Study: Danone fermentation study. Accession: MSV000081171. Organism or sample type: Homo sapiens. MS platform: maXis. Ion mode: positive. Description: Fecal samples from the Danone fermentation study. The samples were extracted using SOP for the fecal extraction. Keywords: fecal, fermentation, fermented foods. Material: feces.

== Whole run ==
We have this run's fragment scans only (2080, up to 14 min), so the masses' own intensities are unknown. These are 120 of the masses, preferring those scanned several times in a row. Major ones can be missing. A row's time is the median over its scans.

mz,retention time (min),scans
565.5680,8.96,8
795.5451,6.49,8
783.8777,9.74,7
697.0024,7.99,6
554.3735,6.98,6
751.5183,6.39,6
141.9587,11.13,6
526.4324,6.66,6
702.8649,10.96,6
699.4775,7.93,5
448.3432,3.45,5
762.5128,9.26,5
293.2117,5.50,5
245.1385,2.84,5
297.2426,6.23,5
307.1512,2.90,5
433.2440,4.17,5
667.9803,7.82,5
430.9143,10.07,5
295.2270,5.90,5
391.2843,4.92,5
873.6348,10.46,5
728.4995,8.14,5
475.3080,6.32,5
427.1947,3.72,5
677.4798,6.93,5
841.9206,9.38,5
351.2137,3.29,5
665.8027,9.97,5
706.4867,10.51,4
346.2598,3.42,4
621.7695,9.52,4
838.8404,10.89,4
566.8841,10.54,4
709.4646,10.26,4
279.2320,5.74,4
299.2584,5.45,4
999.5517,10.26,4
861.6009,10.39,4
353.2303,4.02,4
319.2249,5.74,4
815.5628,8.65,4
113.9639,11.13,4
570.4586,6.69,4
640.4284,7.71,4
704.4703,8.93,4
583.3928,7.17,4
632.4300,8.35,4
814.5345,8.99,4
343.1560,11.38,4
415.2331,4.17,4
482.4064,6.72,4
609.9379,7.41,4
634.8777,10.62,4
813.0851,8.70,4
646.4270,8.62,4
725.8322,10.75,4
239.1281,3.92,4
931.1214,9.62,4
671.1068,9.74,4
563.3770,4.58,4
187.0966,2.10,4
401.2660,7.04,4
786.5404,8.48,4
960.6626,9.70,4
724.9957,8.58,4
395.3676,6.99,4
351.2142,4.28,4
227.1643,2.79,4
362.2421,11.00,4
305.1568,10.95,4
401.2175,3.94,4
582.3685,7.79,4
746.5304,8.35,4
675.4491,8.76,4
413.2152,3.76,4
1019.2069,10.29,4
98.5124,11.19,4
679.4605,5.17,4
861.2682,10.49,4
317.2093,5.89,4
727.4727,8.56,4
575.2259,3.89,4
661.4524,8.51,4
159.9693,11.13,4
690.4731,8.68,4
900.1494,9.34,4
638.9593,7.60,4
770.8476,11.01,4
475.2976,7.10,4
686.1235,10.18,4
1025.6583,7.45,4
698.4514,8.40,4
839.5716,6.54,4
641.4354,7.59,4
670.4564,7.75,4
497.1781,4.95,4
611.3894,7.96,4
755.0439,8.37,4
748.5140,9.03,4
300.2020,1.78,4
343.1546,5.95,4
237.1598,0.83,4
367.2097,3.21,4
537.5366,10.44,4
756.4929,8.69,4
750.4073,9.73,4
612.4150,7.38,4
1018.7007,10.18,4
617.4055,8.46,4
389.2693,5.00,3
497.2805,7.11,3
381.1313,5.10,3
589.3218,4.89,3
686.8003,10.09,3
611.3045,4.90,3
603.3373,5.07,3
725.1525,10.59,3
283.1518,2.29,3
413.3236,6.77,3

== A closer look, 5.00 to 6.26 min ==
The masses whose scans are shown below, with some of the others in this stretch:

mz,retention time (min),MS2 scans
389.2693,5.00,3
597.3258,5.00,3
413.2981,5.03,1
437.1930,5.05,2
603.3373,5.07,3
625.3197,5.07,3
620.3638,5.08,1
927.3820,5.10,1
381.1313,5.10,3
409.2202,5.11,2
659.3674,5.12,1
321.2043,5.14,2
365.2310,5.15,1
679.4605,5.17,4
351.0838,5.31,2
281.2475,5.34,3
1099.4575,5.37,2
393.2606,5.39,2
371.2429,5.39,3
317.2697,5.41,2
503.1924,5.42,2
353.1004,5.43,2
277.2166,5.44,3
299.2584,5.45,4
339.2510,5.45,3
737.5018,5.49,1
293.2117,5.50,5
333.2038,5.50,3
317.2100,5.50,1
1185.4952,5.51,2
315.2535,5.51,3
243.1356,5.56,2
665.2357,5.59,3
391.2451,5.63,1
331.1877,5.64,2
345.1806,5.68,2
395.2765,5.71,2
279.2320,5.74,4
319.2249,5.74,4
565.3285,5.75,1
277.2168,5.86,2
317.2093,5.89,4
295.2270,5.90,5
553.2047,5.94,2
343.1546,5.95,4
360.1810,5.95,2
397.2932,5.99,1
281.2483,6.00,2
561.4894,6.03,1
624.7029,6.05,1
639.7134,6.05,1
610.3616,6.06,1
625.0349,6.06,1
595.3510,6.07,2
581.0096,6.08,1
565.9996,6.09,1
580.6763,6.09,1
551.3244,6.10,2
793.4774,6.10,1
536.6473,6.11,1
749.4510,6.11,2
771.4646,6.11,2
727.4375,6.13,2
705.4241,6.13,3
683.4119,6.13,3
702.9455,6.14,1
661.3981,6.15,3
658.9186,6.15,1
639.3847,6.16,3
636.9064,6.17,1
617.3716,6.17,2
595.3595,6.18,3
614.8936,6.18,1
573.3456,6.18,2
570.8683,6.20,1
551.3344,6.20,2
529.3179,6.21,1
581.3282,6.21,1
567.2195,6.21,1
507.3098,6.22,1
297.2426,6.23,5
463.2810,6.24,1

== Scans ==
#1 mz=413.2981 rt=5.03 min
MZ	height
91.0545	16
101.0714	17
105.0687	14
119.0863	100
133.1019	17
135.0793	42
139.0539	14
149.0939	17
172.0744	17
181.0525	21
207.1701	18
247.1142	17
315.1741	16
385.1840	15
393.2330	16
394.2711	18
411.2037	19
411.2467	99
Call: Low-mass fragments fit 133.1019 C10H13+, 119.0863 C9H11+, 101.0714 C4H9N2O+, 91.0545 C7H7+. Commonly read as 91.0545 (benzyl or tropylium), though other structures fit.

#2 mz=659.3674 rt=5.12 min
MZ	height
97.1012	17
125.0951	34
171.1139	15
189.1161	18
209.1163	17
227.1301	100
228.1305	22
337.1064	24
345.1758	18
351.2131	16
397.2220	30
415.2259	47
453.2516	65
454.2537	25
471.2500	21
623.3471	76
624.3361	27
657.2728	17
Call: Neutral losses: 2 H2O to 623.3471. Low-mass fragments fit 97.1012 C7H13+.

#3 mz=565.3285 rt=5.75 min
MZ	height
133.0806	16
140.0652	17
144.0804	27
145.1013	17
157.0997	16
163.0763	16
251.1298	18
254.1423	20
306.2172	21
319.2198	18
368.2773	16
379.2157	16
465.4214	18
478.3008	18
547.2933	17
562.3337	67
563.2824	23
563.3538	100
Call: Low-mass fragments fit 145.1013 C11H13+, 144.0804 C10H10N+.

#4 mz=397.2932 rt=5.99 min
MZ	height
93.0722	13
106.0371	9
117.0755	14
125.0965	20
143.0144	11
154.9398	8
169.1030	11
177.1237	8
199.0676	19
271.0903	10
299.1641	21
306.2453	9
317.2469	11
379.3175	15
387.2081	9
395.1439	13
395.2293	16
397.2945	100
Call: Ion formula C21H42NaO5+; adduct and structure open. This ion alone may not settle the call.

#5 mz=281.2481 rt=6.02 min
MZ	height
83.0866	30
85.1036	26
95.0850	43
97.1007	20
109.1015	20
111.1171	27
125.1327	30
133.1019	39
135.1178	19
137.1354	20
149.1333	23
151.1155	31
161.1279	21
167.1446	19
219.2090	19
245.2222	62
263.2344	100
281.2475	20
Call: Ion formula C18H33O2+; adduct and structure open.

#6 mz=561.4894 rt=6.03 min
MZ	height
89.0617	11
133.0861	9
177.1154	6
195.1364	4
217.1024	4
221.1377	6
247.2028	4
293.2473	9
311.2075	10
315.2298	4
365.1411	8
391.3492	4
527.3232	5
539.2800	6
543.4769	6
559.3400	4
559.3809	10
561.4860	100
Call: Ion formula probably C36H65O4+. A better scan would help confirm this.

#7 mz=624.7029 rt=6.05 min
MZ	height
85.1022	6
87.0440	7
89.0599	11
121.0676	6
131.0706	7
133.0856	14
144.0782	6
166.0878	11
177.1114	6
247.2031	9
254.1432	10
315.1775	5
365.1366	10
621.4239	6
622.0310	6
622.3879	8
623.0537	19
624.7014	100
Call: Low-mass fragments fit 131.0706 C6H11O3+, 89.0599 C4H9O2+, 87.0440 C4H7O2+, 85.1022 C6H13+. Commonly read as 89.0599 (polyethylene glycol unit), though other structures fit.

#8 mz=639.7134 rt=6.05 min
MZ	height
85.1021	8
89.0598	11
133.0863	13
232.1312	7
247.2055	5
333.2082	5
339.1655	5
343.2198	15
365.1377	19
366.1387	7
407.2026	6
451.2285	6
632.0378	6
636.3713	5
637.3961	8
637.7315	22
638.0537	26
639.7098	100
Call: Low-mass fragments fit 133.0863 C6H13O3+, 89.0598 C4H9O2+, 85.1021 C6H13+. Commonly read as 133.0863 (polyethylene glycol unit), 89.0598 (polyethylene glycol unit), though other structures fit.

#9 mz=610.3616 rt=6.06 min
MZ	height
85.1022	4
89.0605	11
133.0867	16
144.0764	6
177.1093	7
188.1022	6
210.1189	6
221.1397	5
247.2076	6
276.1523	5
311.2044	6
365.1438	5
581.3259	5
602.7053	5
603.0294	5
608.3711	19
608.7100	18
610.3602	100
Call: Low-mass fragments fit 144.0764 C5H10N3O2+, 133.0867 C6H13O3+, 89.0605 C4H9O2+. Commonly read as 133.0867 (polyethylene glycol unit), 89.0605 (polyethylene glycol unit), though other structures fit.

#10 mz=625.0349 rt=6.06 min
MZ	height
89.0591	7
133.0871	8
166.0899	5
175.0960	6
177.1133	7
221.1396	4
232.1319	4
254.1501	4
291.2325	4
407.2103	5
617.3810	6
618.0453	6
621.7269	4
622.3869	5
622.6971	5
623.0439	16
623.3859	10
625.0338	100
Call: Low-mass fragments fit 89.0591 C4H9O2+. Commonly read as 89.0591 (polyethylene glycol unit), though other structures fit.

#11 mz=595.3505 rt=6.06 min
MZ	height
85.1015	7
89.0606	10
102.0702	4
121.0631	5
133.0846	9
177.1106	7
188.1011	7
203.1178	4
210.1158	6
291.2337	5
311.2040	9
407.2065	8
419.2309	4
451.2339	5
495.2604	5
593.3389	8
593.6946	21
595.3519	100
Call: Low-mass fragments fit 89.0606 C4H9O2+, 85.1015 C6H13+. Commonly read as 89.0606 (polyethylene glycol unit), though other structures fit.

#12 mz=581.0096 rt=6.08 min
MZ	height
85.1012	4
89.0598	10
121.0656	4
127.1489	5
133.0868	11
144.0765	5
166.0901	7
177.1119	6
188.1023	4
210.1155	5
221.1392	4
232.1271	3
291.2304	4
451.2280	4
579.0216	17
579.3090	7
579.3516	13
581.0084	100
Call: Low-mass fragments fit 144.0765 C5H10N3O2+, 133.0868 C6H13O3+, 127.1489 C9H19+, 121.0656 C8H9O+, 89.0598 C4H9O2+, 85.1012 C6H13+. Commonly read as 133.0868 (polyethylene glycol unit), 89.0598 (polyethylene glycol unit), though other structures fit.

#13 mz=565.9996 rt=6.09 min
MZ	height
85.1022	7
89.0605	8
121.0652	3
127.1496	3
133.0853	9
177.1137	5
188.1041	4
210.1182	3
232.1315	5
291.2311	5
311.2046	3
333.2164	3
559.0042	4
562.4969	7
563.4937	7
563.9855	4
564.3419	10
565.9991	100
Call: Low-mass fragments fit 121.0652 C8H9O+, 89.0605 C4H9O2+, 85.1022 C6H13+. Commonly read as 89.0605 (polyethylene glycol unit), though other structures fit.

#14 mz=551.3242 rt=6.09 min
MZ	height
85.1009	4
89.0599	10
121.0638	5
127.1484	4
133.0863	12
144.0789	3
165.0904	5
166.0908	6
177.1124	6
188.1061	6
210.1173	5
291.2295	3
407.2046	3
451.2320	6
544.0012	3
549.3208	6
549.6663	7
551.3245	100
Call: Low-mass fragments fit 133.0863 C6H13O3+, 127.1484 C9H19+, 89.0599 C4H9O2+, 85.1009 C6H13+. Commonly read as 133.0863 (polyethylene glycol unit), 89.0599 (polyethylene glycol unit), though other structures fit.

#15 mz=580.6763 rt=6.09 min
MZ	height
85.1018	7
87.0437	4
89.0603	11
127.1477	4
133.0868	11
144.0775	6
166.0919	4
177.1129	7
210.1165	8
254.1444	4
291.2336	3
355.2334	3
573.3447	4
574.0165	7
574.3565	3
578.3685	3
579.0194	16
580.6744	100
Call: Low-mass fragments fit 133.0868 C6H13O3+, 127.1477 C9H19+, 89.0603 C4H9O2+, 87.0437 C4H7O2+, 85.1018 C6H13+. Commonly read as 133.0868 (polyethylene glycol unit), 89.0603 (polyethylene glycol unit), though other structures fit.

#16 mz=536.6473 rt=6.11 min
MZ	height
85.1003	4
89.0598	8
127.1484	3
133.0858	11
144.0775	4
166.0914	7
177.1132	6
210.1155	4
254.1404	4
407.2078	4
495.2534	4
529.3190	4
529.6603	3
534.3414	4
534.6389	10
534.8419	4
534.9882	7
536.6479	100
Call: Low-mass fragments fit 127.1484 C9H19+, 89.0598 C4H9O2+. Commonly read as 89.0598 (polyethylene glycol unit), though other structures fit.

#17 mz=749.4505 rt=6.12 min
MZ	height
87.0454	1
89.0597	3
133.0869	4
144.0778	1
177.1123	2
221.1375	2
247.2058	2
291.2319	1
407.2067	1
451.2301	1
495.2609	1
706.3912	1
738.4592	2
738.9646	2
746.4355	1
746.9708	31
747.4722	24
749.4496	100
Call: Low-mass fragments fit 133.0869 C6H13O3+, 89.0597 C4H9O2+.

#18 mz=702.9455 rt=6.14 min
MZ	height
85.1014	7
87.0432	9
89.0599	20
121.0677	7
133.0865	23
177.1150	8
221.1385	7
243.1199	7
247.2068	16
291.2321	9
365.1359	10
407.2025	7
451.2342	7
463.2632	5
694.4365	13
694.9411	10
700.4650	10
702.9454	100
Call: Low-mass fragments fit 133.0865 C6H13O3+, 89.0599 C4H9O2+, 85.1014 C6H13+. Commonly read as 133.0865 (polyethylene glycol unit), 89.0599 (polyethylene glycol unit), though other structures fit.

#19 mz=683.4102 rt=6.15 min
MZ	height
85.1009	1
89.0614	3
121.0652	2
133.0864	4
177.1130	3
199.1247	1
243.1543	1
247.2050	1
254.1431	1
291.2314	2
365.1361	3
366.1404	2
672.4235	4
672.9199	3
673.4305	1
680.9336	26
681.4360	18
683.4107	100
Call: Low-mass fragments fit 133.0864 C6H13O3+, 121.0652 C8H9O+.

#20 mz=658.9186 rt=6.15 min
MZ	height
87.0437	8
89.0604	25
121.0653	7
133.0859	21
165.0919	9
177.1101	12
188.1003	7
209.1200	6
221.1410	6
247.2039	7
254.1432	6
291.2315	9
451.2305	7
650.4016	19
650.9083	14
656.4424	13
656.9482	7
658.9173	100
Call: Low-mass fragments fit 165.0919 C10H13O2+, 121.0653 C8H9O+, 89.0604 C4H9O2+, 87.0437 C4H7O2+. Commonly read as 89.0604 (polyethylene glycol unit), though other structures fit.

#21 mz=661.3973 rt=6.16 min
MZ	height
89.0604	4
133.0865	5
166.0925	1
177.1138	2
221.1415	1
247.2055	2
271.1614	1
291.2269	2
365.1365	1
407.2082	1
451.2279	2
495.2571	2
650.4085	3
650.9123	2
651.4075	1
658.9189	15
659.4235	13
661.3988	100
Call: Low-mass fragments fit 133.0865 C6H13O3+, 89.0604 C4H9O2+. Commonly read as 133.0865 (polyethylene glycol unit), 89.0604 (polyethylene glycol unit), though other structures fit.

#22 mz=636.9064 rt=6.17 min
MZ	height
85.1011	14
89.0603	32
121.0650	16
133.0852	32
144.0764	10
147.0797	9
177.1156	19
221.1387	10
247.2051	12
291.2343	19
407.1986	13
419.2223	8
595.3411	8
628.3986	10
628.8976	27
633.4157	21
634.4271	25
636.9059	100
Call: Low-mass fragments fit 144.0764 C5H10N3O2+, 121.0650 C8H9O+, 89.0603 C4H9O2+, 85.1011 C6H13+. Commonly read as 89.0603 (polyethylene glycol unit), though other structures fit.

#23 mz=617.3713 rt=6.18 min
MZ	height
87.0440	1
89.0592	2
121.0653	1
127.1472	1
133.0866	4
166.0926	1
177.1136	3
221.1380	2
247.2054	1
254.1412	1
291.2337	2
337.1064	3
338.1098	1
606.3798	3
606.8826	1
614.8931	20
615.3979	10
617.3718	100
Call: Low-mass fragments fit 133.0866 C6H13O3+, 121.0653 C8H9O+, 89.0592 C4H9O2+, 87.0440 C4H7O2+. Commonly read as 133.0866 (polyethylene glycol unit), though other structures fit.

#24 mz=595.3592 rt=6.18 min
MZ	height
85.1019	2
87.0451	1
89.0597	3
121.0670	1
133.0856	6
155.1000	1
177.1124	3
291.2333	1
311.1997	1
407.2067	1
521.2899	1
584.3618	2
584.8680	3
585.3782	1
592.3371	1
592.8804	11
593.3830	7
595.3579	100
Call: Low-mass fragments fit 89.0597 C4H9O2+, 87.0451 C4H7O2+, 85.1019 C6H13+. Commonly read as 89.0597 (polyethylene glycol unit), though other structures fit.

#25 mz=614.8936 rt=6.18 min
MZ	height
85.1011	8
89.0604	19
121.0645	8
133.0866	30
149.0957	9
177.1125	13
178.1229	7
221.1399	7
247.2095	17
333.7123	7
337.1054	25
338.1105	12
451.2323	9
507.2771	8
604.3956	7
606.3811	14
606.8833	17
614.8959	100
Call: Low-mass fragments fit 133.0866 C6H13O3+, 89.0604 C4H9O2+, 85.1011 C6H13+. Commonly read as 133.0866 (polyethylene glycol unit), 89.0604 (polyethylene glycol unit), though other structures fit.

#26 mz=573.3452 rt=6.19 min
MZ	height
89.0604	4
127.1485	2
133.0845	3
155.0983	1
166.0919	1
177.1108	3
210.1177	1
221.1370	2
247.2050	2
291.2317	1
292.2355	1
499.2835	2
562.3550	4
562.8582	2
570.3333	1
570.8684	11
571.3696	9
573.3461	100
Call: Low-mass fragments fit 127.1485 C9H19+, 89.0604 C4H9O2+. Commonly read as 89.0604 (polyethylene glycol unit), though other structures fit.

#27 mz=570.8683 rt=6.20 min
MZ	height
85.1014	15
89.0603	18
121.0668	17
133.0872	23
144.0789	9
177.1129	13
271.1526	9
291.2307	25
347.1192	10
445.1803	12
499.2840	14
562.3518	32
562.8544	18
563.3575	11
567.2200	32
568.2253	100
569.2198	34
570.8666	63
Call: Low-mass fragments fit 89.0603 C4H9O2+, 85.1014 C6H13+. Commonly read as 89.0603 (polyethylene glycol unit), though other structures fit.

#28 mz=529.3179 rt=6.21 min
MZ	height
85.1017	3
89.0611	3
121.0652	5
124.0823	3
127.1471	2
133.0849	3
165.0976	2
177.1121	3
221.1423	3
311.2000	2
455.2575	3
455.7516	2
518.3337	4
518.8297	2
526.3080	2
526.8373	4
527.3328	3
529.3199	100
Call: Ion formula probably C31H45O7+. A better scan would help confirm this.

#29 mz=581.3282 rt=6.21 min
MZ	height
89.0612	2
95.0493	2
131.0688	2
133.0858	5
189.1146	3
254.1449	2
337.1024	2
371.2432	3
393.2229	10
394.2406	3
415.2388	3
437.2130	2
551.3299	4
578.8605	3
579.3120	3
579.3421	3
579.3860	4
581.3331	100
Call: Ion formula probably C29H50NaO10+. This ion alone may not settle the call.

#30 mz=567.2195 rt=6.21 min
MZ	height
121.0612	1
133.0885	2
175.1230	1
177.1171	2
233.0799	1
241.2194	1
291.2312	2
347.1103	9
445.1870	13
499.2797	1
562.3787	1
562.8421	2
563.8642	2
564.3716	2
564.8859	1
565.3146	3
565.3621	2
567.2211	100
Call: Ion formula probably C29H36NaO10+.
Peaks:
567.2211 = C29H36NaO10+ (precursor)
445.1870 = C24H29O8+ loss of C5H7NaO2
347.1103 = C16H20NaO7+

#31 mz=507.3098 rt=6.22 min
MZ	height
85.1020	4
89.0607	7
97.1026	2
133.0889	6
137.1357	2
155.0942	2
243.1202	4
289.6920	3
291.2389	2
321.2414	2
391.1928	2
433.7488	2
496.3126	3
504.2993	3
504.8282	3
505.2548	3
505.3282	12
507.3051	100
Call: Low-mass fragments fit 89.0607 C4H9O2+, 85.1020 C6H13+. Commonly read as 89.0607 (polyethylene glycol unit), though other structures fit.

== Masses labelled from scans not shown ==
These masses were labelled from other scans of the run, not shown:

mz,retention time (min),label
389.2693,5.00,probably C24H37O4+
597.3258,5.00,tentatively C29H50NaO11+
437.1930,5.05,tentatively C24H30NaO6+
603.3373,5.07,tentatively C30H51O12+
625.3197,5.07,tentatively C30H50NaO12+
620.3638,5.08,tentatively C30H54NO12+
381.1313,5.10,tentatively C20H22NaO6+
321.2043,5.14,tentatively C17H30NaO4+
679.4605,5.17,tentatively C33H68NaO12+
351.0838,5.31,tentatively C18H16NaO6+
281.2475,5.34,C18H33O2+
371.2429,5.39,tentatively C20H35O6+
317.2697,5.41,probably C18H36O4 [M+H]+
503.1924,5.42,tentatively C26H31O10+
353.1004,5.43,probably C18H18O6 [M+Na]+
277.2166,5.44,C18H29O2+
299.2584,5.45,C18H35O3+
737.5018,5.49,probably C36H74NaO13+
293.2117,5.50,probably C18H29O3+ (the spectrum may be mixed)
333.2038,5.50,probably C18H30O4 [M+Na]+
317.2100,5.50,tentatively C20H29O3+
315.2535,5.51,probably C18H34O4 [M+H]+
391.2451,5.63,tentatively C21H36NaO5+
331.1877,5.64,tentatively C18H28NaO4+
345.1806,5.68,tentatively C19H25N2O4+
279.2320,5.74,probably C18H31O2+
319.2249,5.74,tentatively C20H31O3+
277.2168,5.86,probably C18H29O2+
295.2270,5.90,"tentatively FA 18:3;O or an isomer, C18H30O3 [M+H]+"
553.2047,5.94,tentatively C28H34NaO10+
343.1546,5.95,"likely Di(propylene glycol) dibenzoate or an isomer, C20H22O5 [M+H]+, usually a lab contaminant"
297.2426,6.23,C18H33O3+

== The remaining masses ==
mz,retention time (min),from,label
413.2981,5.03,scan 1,unknown
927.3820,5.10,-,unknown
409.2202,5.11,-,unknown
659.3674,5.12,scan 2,unknown
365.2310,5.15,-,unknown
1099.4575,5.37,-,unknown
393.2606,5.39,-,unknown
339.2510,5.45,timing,probably [M+Na]+ of the molecule that gives 317.2697 (C18H36O4)
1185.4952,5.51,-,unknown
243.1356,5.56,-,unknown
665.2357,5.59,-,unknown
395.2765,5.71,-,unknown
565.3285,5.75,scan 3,unknown
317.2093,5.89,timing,probably [M+Na]+ of the molecule that gives 295.2270 (tentatively FA 18:3;O or an isomer)
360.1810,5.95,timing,"probably [M+NH4]+ of the molecule that gives 343.1546 (likely Di(propylene glycol) dibenzoate or an isomer), usually a lab contaminant"
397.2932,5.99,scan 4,probably C21H42NaO5+
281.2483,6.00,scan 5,probably C18H33O2+
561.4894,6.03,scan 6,tentatively C36H65O4+
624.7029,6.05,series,"probably an ethoxylated polymer, in a series 44.026 Da apart in neutral mass"
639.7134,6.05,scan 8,unknown
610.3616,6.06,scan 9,unknown
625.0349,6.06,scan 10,unknown
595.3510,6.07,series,"probably an ethoxylated polymer, in a series 44.026 Da apart in neutral mass"
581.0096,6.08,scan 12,unknown
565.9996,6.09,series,"probably an ethoxylated polymer, in a series 44.026 Da apart in neutral mass"
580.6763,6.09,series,"probably an ethoxylated polymer, in a series 44.026 Da apart in neutral mass"
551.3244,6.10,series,"probably an ethoxylated polymer, in a series 44.026 Da apart in neutral mass"
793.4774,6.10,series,"probably an ethoxylated polymer, in a series 44.026 Da apart in neutral mass"
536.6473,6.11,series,"probably an ethoxylated polymer, in a series 44.026 Da apart in neutral mass"
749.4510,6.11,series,"probably an ethoxylated polymer, in a series 44.026 Da apart in neutral mass"
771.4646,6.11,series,"probably an ethoxylated polymer, in a series 44.026 Da apart in neutral mass"
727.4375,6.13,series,"probably an ethoxylated polymer, in a series 44.026 Da apart in neutral mass"
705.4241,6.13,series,"probably an ethoxylated polymer, in a series 44.026 Da apart in neutral mass"
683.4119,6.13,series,"probably an ethoxylated polymer, in a series 44.026 Da apart in neutral mass"
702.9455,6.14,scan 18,unknown
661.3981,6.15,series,"probably an ethoxylated polymer, in a series 44.026 Da apart in neutral mass"
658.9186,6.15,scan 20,unknown
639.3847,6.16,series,"probably an ethoxylated polymer, in a series 44.026 Da apart in neutral mass"
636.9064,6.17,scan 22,unknown
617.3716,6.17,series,"probably an ethoxylated polymer, in a series 44.026 Da apart in neutral mass"
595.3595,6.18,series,"probably an ethoxylated polymer, in a series 44.026 Da apart in neutral mass"
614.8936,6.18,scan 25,unknown
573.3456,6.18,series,"probably an ethoxylated polymer, in a series 44.026 Da apart in neutral mass"
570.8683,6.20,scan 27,unknown
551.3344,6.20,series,"probably an ethoxylated polymer, in a series 44.026 Da apart in neutral mass"
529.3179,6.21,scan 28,"tentatively C31H45O7+, in a PEG-type series, so probably a contaminant"
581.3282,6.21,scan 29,tentatively C29H50NaO10+
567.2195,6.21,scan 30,tentatively C29H36NaO10+
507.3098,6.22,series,"probably an ethoxylated polymer, in a series 44.026 Da apart in neutral mass"
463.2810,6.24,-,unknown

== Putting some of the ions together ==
- At 5.41 min, 2 masses probably come from one molecule, C18H36O4: 317.2697 [M+H]+ and 339.2510 [M+Na]+.
- At 5.90 min, 2 masses probably come from one molecule, tentatively FA 18:3;O or an isomer (C18H30O3): 295.2270 [M+H]+ and 317.2093 [M+Na]+.
- At 5.95 min, 2 masses probably come from one molecule, likely Di(propylene glycol) dibenzoate or an isomer (C20H22O5), usually a lab contaminant: 343.1546 [M+H]+ and 360.1810 [M+NH4]+.